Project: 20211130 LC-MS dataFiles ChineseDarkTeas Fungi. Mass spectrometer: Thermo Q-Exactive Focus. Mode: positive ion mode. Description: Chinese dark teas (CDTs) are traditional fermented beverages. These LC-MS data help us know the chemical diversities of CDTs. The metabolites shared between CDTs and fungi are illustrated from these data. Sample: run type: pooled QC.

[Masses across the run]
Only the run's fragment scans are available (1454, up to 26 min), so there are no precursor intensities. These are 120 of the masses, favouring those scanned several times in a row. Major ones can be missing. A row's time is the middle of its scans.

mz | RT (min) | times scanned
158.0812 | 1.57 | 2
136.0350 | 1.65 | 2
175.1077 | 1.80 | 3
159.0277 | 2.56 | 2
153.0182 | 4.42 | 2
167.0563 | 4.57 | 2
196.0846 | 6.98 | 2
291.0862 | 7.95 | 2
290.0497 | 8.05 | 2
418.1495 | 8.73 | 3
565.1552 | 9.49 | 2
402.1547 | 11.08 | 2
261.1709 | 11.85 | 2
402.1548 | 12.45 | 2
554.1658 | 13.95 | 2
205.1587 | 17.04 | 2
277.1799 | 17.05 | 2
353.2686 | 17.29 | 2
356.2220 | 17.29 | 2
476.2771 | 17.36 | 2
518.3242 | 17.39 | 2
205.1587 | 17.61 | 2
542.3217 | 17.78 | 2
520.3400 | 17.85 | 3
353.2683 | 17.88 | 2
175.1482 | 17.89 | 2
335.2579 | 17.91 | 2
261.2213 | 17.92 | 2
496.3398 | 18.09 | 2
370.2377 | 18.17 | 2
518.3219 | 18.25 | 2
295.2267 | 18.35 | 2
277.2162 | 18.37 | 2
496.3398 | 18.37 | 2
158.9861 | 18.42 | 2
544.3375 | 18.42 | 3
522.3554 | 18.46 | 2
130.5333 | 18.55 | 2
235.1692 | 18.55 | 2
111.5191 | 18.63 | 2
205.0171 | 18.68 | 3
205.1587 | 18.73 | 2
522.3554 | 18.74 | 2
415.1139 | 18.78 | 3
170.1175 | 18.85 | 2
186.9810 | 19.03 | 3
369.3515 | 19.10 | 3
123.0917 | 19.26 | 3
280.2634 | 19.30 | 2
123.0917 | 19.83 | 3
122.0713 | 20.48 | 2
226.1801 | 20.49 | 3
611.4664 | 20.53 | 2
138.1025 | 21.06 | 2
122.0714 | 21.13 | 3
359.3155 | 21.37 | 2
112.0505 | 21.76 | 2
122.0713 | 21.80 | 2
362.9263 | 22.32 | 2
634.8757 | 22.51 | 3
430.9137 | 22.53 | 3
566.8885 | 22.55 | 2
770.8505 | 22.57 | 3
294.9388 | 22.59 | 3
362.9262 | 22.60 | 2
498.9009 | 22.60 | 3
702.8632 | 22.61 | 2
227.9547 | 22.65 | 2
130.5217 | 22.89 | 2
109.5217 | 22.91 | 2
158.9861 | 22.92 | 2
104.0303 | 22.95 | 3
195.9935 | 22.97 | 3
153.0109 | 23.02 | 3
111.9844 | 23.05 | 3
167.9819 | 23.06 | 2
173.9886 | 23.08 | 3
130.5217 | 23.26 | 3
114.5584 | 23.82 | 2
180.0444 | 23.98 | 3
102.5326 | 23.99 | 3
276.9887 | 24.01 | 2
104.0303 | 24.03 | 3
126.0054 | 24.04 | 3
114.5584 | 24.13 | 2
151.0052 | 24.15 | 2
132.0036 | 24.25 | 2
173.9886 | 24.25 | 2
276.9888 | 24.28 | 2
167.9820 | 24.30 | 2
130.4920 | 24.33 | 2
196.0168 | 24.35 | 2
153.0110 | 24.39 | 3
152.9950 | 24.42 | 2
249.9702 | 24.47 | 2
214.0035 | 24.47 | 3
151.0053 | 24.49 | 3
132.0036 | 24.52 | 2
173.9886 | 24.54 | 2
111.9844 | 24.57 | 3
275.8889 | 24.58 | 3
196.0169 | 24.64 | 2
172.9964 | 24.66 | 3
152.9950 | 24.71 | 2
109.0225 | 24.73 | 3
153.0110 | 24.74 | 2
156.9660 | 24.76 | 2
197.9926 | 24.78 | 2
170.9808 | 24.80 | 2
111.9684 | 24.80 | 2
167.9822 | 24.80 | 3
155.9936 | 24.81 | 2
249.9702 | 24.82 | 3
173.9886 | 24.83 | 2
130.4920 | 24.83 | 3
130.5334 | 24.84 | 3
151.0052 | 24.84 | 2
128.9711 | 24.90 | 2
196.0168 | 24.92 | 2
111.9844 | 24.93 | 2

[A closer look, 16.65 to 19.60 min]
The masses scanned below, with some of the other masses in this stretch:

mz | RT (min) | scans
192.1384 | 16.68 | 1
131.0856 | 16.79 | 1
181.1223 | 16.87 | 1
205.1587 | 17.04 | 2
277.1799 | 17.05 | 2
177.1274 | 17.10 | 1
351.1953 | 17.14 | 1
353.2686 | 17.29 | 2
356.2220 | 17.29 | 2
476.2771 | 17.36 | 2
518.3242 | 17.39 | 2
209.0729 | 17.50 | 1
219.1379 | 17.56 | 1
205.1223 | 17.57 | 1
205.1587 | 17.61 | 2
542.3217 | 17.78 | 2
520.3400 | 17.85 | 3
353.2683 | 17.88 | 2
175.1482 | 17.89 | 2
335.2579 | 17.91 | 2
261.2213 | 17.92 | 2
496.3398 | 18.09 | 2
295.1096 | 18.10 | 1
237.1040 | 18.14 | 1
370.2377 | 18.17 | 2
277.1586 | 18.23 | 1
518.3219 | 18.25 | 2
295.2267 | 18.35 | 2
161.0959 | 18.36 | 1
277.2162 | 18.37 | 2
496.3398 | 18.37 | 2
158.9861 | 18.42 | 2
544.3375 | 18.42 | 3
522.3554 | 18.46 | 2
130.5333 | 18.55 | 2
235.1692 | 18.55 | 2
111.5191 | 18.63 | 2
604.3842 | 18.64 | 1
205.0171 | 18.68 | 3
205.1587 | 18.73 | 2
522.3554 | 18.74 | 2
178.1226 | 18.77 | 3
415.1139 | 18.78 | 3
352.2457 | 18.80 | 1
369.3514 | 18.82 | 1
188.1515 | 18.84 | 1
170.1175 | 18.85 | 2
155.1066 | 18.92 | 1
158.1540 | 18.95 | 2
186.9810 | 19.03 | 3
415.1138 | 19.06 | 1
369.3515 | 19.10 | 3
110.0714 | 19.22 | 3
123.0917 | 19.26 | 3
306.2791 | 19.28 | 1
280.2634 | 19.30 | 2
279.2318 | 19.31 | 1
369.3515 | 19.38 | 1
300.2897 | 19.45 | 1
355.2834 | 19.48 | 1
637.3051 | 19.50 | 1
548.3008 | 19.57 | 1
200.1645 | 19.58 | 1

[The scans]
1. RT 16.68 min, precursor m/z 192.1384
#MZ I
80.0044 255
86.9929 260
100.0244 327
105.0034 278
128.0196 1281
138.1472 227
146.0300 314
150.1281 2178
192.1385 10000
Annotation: Likely formula C12H17NO ([M+H]+, ion C12H18NO+).

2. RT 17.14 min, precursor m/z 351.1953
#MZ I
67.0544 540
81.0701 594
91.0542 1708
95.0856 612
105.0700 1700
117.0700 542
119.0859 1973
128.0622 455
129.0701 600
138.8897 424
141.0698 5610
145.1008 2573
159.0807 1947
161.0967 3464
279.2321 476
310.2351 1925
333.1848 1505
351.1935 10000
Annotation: Neutral losses: H2O to 333.1848. Small ions: 141.0698 C11H9+, 129.0701 C10H9+, 119.0859 C9H11+, 117.0700 C9H9+, 105.0700 C8H9+, 95.0856 C7H11+, 91.0542 C7H7+, 81.0701 C6H9+, 67.0544 C5H7+.

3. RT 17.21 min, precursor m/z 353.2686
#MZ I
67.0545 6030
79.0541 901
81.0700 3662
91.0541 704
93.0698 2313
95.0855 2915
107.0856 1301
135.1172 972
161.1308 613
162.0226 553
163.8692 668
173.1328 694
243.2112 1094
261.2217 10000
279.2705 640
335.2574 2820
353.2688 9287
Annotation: Probably MG 18:3, C21H36O4, as [M+H]+. Confidence 0.85.
Assigned peaks:
  m/z 353.2688 C21H37O4+ precursor
  m/z 261.2217 C18H29O+ (loss of C3H8O3)
  m/z 243.2112 C18H27+
  m/z 173.1328 C13H17+
  m/z 135.1172 C10H15+
  m/z 107.0856 C8H11+
  m/z 95.0855 C7H11+
  m/z 93.0698 C7H9+
  m/z 91.0541 C7H7+
  m/z 81.0700 C6H9+
  m/z 79.0541 C6H7+
  m/z 67.0545 C5H7+

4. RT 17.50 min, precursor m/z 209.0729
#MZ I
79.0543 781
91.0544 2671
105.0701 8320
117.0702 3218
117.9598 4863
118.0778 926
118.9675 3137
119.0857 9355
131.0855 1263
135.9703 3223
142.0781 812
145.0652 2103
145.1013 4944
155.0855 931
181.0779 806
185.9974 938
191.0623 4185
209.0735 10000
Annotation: Ion formula probably C12H14ClO+. Confidence 0.78.
Assigned peaks:
  m/z 209.0735 C12H14ClO+ precursor
  m/z 191.0623 C12H12Cl+ (loss of H2O)
  m/z 181.0779 C11H14Cl+ (loss of CO)
  m/z 155.0855 C12H11+
  m/z 145.1013 C11H13+ (loss of CHClO)
  m/z 145.0652 C10H9O+ (loss of C2H5Cl)
  m/z 131.0855 C10H11+ (loss of C2H3ClO)
  m/z 119.0857 C9H11+ (loss of C3H3ClO)
  m/z 117.0702 C9H9+ (loss of C3H5ClO)
  m/z 105.0701 C8H9+
  m/z 91.0544 C7H7+
  m/z 79.0543 C6H7+

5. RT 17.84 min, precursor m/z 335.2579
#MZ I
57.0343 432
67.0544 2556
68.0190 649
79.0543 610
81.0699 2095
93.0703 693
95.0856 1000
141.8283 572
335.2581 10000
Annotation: A weak lead: MG 18:3, C21H36O4, [M+H-H2O]+. Confidence 0.60.
Assigned peaks:
  m/z 335.2581 C21H35O3+ precursor
  m/z 95.0856 C7H11+
  m/z 93.0703 C7H9+
  m/z 81.0699 C6H9+
  m/z 79.0543 C6H7+
  m/z 67.0544 C5H7+
  m/z 57.0343 C3H5O+

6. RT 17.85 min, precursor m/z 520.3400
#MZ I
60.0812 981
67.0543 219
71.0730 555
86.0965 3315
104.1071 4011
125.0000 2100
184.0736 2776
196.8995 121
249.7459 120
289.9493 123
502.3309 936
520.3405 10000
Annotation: [M+H]+ of LPC 18:2, C26H50NO7P (rule-based lipid annotation). The chain is known only by its carbons and double bonds.
Assigned peaks:
  m/z 520.3405 C26H51NO7P+ precursor
  m/z 502.3309 C26H49NO6P+ (loss of H2O)
  m/z 184.0736 C5H15NO4P+
  m/z 125.0000 C2H6O4P+
  m/z 104.1071 C5H14NO+
  m/z 86.0965 C5H12N+
  m/z 67.0543 C5H7+
  m/z 60.0812 C3H10N+

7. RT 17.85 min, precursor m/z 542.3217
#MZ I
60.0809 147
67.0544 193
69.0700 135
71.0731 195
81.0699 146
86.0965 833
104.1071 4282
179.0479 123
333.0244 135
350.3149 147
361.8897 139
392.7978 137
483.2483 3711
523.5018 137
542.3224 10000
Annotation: Comes out with scan 6, and together they fit one molecule, C26H50NO7P, as [M+H]+ there and [M+Na]+ here. That would make the ion C26H50NNaO7P+.
Assigned peaks:
  m/z 542.3224 C26H50NNaO7P+ precursor
  m/z 483.2483 C23H41NaO7P+ (loss of C3H9N)
  m/z 104.1071 C5H14NO+
  m/z 86.0965 C5H12N+
  m/z 67.0544 C5H7+

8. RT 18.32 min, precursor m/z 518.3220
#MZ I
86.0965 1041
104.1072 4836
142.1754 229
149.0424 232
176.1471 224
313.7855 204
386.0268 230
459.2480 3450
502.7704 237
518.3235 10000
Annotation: Probably LPC 16:0, C24H50NO7P, as [M+Na]+. Confidence 0.71.
Assigned peaks:
  m/z 518.3235 C24H50NNaO7P+ precursor
  m/z 459.2480 C21H41NaO7P+ (loss of C3H9N)
  m/z 104.1072 C5H14NO+
  m/z 86.0965 C5H12N+

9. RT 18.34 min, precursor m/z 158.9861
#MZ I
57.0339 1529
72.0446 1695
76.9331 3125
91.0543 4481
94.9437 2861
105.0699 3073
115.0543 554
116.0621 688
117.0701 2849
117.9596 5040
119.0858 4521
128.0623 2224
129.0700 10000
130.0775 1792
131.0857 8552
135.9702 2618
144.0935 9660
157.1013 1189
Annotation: Reads as inorganic or metal-containing ion. This scan alone may not settle the call. Confidence 0.78.

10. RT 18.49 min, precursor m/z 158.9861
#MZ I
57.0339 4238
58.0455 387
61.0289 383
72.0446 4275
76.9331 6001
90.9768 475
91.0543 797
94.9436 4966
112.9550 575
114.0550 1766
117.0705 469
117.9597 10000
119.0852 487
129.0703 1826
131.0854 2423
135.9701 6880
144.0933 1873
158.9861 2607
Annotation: Reads as inorganic or metal-containing ion. Confidence 0.80.

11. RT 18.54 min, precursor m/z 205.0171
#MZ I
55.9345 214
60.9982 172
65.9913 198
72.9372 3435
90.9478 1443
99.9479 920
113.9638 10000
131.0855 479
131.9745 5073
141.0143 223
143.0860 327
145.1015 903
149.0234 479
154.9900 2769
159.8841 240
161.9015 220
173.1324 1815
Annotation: Reads as inorganic or metal-containing ion. Confidence 0.80.

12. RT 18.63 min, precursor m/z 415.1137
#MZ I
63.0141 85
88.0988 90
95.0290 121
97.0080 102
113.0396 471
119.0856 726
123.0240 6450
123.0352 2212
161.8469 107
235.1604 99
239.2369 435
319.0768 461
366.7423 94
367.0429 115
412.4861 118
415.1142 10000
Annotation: Likely formula C26H16F2O3 ([M+H]+, ion C26H17F2O3+). Confidence 0.82.
Assigned peaks:
  m/z 415.1142 C26H17F2O3+ precursor
  m/z 319.0768 C20H12FO3+ (loss of C6H5F)
Structure candidates for C26H16F2O3 [M+H]+, most likely first:
  O=C(c1ccc(F)cc1)c1ccc(Oc2ccc(C(=O)c3ccc(F)cc3)cc2)cc1 (0.49)
  O=C(c1ccc(Oc2ccc(C(=O)c3cccc(F)c3)cc2)cc1)c1cccc(F)c1 (0.05)
  something else (0.46)

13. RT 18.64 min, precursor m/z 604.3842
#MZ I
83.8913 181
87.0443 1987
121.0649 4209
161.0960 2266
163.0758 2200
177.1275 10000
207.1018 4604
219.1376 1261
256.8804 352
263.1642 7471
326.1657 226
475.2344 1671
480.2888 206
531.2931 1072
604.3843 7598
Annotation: [M+NH4]+ of C34H50O8, probably Cc1cc(CCC(=O)OCCOCCOCCOC(=O)CCc2cc(C)c(O)c(C(C)(C)C)c2)cc(C(C)(C)C)c1O. Confidence 0.83. Likely class: Benzene and substituted derivatives.
Assigned peaks:
  m/z 604.3843 C34H54NO8+ precursor
  m/z 475.2344 C26H35O8+
  m/z 263.1642 C16H23O3+ (*CCOC(=O)CCc1cc(C)c(O)c(C(C)(C)C)c1)
  m/z 219.1376 C14H19O2+ (*C(=O)CCc1cc(C)c(O)c(C(C)(C)C)c1)
  m/z 207.1018 C12H15O3+
  m/z 177.1275 C12H17O+ (*Cc1cc(C)c(O)c(C(C)(C)C)c1)
  m/z 163.0758 C10H11O2+
  m/z 161.0960 C11H13O+
  m/z 121.0649 C8H9O+
  m/z 87.0443 C4H7O2+
Structure candidates for C34H50O8 [M+NH4]+, most likely first:
  Cc1cc(CCC(=O)OCCOCCOCCOC(=O)CCc2cc(C)c(O)c(C(C)(C)C)c2)cc(C(C)(C)C)c1O (0.83)
  something else (0.17)

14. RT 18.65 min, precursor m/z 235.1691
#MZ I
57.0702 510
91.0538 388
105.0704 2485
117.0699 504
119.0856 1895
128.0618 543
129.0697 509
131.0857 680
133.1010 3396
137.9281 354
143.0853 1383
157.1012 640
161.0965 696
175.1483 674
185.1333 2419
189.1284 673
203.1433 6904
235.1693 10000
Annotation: Likely formula C15H22O2 ([M+H]+, ion C15H23O2+). Confidence 0.81.
Assigned peaks:
  m/z 235.1693 C15H23O2+ precursor
  m/z 203.1433 C14H19O+ (loss of CH4O)
  m/z 189.1284 C13H17O+ (loss of C2H6O)
  m/z 185.1333 C14H17+
  m/z 175.1483 C13H19+ (loss of C2H4O2)
  m/z 161.0965 C11H13O+ (loss of C4H10O)
  m/z 157.1012 C12H13+
  m/z 133.1010 C10H13+
  m/z 131.0857 C10H11+
  m/z 129.0697 C10H9+
  m/z 119.0856 C9H11+
  m/z 117.0699 C9H9+
  m/z 105.0704 C8H9+
  m/z 91.0538 C7H7+
  m/z 57.0702 C4H9+

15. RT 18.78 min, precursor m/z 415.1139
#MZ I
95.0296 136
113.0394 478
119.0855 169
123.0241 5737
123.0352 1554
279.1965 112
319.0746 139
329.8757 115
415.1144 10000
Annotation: Likely formula C26H16F2O3 ([M+H]+, ion C26H17F2O3+). Confidence 0.82.
Assigned peaks:
  m/z 415.1144 C26H17F2O3+ precursor
  m/z 123.0241 C7H4FO+
Structure candidates for C26H16F2O3 [M+H]+, most likely first:
  O=C(c1ccc(F)cc1)c1ccc(Oc2ccc(C(=O)c3ccc(F)cc3)cc2)cc1 (0.49)
  O=C(c1ccc(Oc2ccc(C(=O)c3cccc(F)c3)cc2)cc1)c1cccc(F)c1 (0.05)
  something else (0.46)

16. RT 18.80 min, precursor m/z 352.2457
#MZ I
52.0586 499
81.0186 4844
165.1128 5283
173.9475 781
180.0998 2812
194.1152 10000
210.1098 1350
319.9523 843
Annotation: Likely formula C18H35NO4 ([M+Na]+, ion C18H35NNaO4+). This scan alone may not settle the call. Confidence 0.72.
Assigned peaks:
  m/z 210.1098 C9H17NNaO3+
  m/z 194.1152 C9H17NNaO2+
  m/z 180.0998 C8H15NNaO2+
  m/z 165.1128 C7H17O4+
Structure candidates for C18H35NO4 [M+Na]+, most likely first:
  CCCCCCCCC1OOC(CCCCCCCC(N)=O)O1 (in silico) (0.14)
  something else (0.86)

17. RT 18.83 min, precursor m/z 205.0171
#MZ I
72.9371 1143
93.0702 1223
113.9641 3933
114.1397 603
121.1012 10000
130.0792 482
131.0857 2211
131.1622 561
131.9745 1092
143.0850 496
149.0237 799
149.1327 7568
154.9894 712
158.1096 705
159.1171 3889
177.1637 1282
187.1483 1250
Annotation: Reads as inorganic or metal-containing ion. This scan alone may not settle the call. Confidence 0.78.

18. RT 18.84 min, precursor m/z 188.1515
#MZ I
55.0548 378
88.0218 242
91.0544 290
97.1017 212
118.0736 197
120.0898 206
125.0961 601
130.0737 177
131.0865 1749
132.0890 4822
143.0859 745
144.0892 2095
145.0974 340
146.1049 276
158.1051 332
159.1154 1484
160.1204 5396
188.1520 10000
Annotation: Ion formula C14H19+; adduct and structure open. What was isolated is the M+1 isotope of that ion.

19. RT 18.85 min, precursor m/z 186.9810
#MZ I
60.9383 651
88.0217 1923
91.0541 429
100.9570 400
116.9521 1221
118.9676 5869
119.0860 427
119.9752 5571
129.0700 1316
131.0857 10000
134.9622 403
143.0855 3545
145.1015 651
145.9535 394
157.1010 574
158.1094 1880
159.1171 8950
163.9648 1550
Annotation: Reads as inorganic or metal-containing ion. This scan alone may not settle the call. Confidence 0.78.

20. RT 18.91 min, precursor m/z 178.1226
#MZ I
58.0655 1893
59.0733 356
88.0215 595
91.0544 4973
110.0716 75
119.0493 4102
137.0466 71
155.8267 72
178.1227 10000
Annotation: [M]+ of C11H16NO; best candidate, uncertain: trimethyl(phenacyl)azanium, C[N+](C)(C)CC(=O)c1ccccc1. Confidence 0.51.
Assigned peaks:
  m/z 178.1227 C11H16NO+ precursor
  m/z 119.0493 C8H7O+ (loss of C3H9N)
  m/z 91.0544 C7H7+ (loss of C4H9NO)
  m/z 58.0655 C3H8N+
Structure candidates for C11H16NO [M]+, most likely first:
  trimethyl(phenacyl)azanium, C[N+](C)(C)CC(=O)c1ccccc1 (0.51)
  something else (0.49)

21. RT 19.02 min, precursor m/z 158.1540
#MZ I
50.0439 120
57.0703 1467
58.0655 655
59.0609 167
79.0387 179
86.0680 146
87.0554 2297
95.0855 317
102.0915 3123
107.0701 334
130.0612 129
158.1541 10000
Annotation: Likely formula C9H19NO ([M+H]+, ion C9H20NO+). Confidence 0.77.
Assigned peaks:
  m/z 158.1541 C9H20NO+ precursor
  m/z 102.0915 C5H12NO+ (loss of C4H8)
  m/z 95.0855 C7H11+
  m/z 58.0655 C3H8N+
  m/z 57.0703 C4H9+

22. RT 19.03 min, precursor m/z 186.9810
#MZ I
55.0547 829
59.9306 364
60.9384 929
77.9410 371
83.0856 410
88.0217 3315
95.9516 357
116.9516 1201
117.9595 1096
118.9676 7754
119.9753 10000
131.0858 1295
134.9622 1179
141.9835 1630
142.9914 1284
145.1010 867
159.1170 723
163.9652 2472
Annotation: Reads as inorganic or metal-containing ion. Confidence 0.80.

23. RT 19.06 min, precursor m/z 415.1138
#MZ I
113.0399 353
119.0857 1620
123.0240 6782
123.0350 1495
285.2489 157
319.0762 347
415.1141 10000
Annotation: Likely formula C26H16F2O3 ([M+H]+, ion C26H17F2O3+). Confidence 0.82.
Assigned peaks:
  m/z 415.1141 C26H17F2O3+ precursor
  m/z 113.0399 C6H6FO+
Structure candidates for C26H16F2O3 [M+H]+, most likely first:
  O=C(c1ccc(F)cc1)c1ccc(Oc2ccc(C(=O)c3ccc(F)cc3)cc2)cc1 (0.49)
  O=C(c1ccc(Oc2ccc(C(=O)c3cccc(F)c3)cc2)cc1)c1cccc(F)c1 (0.05)
  something else (0.46)

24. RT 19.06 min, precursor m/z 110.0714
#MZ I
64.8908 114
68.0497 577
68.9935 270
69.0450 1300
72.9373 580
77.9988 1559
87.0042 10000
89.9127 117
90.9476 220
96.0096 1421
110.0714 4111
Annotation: Likely formula C5H7N3 ([M+H]+, ion C5H8N3+). Some main peaks are unassigned, so the spectrum may be mixed.

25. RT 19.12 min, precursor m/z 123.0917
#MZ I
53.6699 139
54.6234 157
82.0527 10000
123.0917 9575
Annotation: Likely formula C7H10N2 ([M+H]+, ion C7H11N2+). This scan alone may not settle the call. Confidence 0.85.

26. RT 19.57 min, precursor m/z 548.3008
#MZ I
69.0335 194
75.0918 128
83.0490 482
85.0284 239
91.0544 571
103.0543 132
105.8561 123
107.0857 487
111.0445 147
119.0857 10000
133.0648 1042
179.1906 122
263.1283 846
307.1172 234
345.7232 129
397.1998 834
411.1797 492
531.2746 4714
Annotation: Likely formula C33H38O6 ([M+NH4]+, ion C33H42NO6+). Confidence 0.87.
Assigned peaks:
  m/z 531.2746 C33H39O6+ (loss of NH3)
  m/z 411.1797 C24H27O6+
  m/z 263.1283 C15H19O4+
  m/z 133.0648 C9H9O+
  m/z 119.0857 C9H11+
  m/z 107.0857 C8H11+
  m/z 91.0544 C7H7+
  m/z 83.0490 C5H7O+

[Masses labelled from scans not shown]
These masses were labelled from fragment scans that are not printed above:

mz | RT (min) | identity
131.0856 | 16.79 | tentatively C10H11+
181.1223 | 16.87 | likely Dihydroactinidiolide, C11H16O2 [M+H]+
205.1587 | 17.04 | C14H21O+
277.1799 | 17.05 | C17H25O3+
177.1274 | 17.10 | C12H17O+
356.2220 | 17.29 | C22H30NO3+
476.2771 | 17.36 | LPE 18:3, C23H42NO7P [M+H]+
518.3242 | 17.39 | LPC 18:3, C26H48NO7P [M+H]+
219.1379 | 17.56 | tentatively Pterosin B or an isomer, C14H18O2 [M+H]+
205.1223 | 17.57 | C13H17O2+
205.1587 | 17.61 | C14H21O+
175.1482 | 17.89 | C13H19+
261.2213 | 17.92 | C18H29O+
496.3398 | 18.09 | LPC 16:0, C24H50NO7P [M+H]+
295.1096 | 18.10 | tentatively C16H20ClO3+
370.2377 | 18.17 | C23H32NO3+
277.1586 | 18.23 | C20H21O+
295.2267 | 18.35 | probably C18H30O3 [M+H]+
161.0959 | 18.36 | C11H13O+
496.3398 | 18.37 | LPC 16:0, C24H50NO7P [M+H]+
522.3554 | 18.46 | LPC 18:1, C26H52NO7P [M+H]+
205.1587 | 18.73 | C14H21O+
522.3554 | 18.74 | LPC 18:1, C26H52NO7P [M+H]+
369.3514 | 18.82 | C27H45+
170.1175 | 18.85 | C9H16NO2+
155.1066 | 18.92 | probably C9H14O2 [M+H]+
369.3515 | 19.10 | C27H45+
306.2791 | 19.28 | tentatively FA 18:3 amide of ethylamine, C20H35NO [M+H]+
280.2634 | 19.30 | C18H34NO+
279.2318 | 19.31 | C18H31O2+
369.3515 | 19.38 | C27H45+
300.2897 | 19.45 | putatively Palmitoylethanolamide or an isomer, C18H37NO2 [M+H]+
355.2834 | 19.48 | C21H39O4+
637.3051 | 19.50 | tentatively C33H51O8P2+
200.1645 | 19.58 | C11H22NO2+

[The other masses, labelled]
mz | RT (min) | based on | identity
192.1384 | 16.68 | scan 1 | probably C12H17NO [M+H]+
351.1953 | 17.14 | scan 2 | not assigned
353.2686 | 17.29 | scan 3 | likely MG 18:3, C21H36O4 [M+H]+
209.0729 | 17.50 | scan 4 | tentatively C12H14ClO+
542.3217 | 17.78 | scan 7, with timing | probably [M+Na]+ of the molecule that gives 520.3400 (LPC 18:2)
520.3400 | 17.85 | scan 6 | LPC 18:2, C26H50NO7P [M+H]+
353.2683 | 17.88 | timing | probably [M+H]+ of the molecule that gives 335.2579 (tentatively MG 18:3)
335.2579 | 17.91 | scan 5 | tentatively MG 18:3, C21H36O4 [M+H-H2O]+
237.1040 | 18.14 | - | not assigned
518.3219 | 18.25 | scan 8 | likely LPC 16:0, C24H50NO7P [M+Na]+
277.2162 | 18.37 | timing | probably [M+H-H2O]+ of the molecule that gives 295.2267 (C18H30O3)
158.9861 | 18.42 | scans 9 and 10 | probably an inorganic or metal-containing ion
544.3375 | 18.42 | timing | probably [M+Na]+ of the molecule that gives 522.3554 (LPC 18:1)
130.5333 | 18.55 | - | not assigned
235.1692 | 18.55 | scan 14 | probably C15H22O2 [M+H]+
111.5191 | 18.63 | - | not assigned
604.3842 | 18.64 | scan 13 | likely Cc1cc(CCC(=O)OCCOCCOCCOC(=O)CCc2cc(C)c(O)c(C(C)(C)C)c2)cc(C(C)(C)C)c1O, C34H50O8 [M+NH4]+, usually a lab contaminant
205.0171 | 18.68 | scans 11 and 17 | probably an inorganic or metal-containing ion
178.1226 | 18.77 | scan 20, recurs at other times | tentatively trimethyl(phenacyl)azanium, C11H16NO [M]+ (perhaps background, or a peak's tail)
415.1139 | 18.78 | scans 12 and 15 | probably C26H16F2O3 [M+H]+
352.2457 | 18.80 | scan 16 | probably C18H35NO4 [M+Na]+
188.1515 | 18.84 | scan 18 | perhaps an isotope peak of C14H19+
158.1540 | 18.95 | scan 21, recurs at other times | probably C9H19NO [M+H]+ (perhaps background, or a peak's tail)
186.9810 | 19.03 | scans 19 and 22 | probably an inorganic or metal-containing ion
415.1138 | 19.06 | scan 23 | probably C26H16F2O3 [M+H]+
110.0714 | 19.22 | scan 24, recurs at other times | probably C5H7N3 [M+H]+ (the spectrum may be mixed) (perhaps background, or a peak's tail)
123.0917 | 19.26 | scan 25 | probably C7H10N2 [M+H]+
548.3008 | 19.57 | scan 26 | probably C33H38O6 [M+NH4]+

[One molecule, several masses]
- At 17.85 min, 2 masses probably come from one molecule, LPC 18:2 (C26H50NO7P): 520.3400 [M+H]+ and 542.3217 [M+Na]+.
- At 17.91 min, 2 masses probably come from one molecule, tentatively MG 18:3 (C21H36O4): 335.2579 [M+H-H2O]+ and 353.2683 [M+H]+.
- At 18.35 min, 2 masses probably come from one molecule, C18H30O3: 295.2267 [M+H]+ and 277.2162 [M+H-H2O]+.
- At 18.46 min, 2 masses probably come from one molecule, LPC 18:1 (C26H52NO7P): 522.3554 [M+H]+ and 544.3375 [M+Na]+.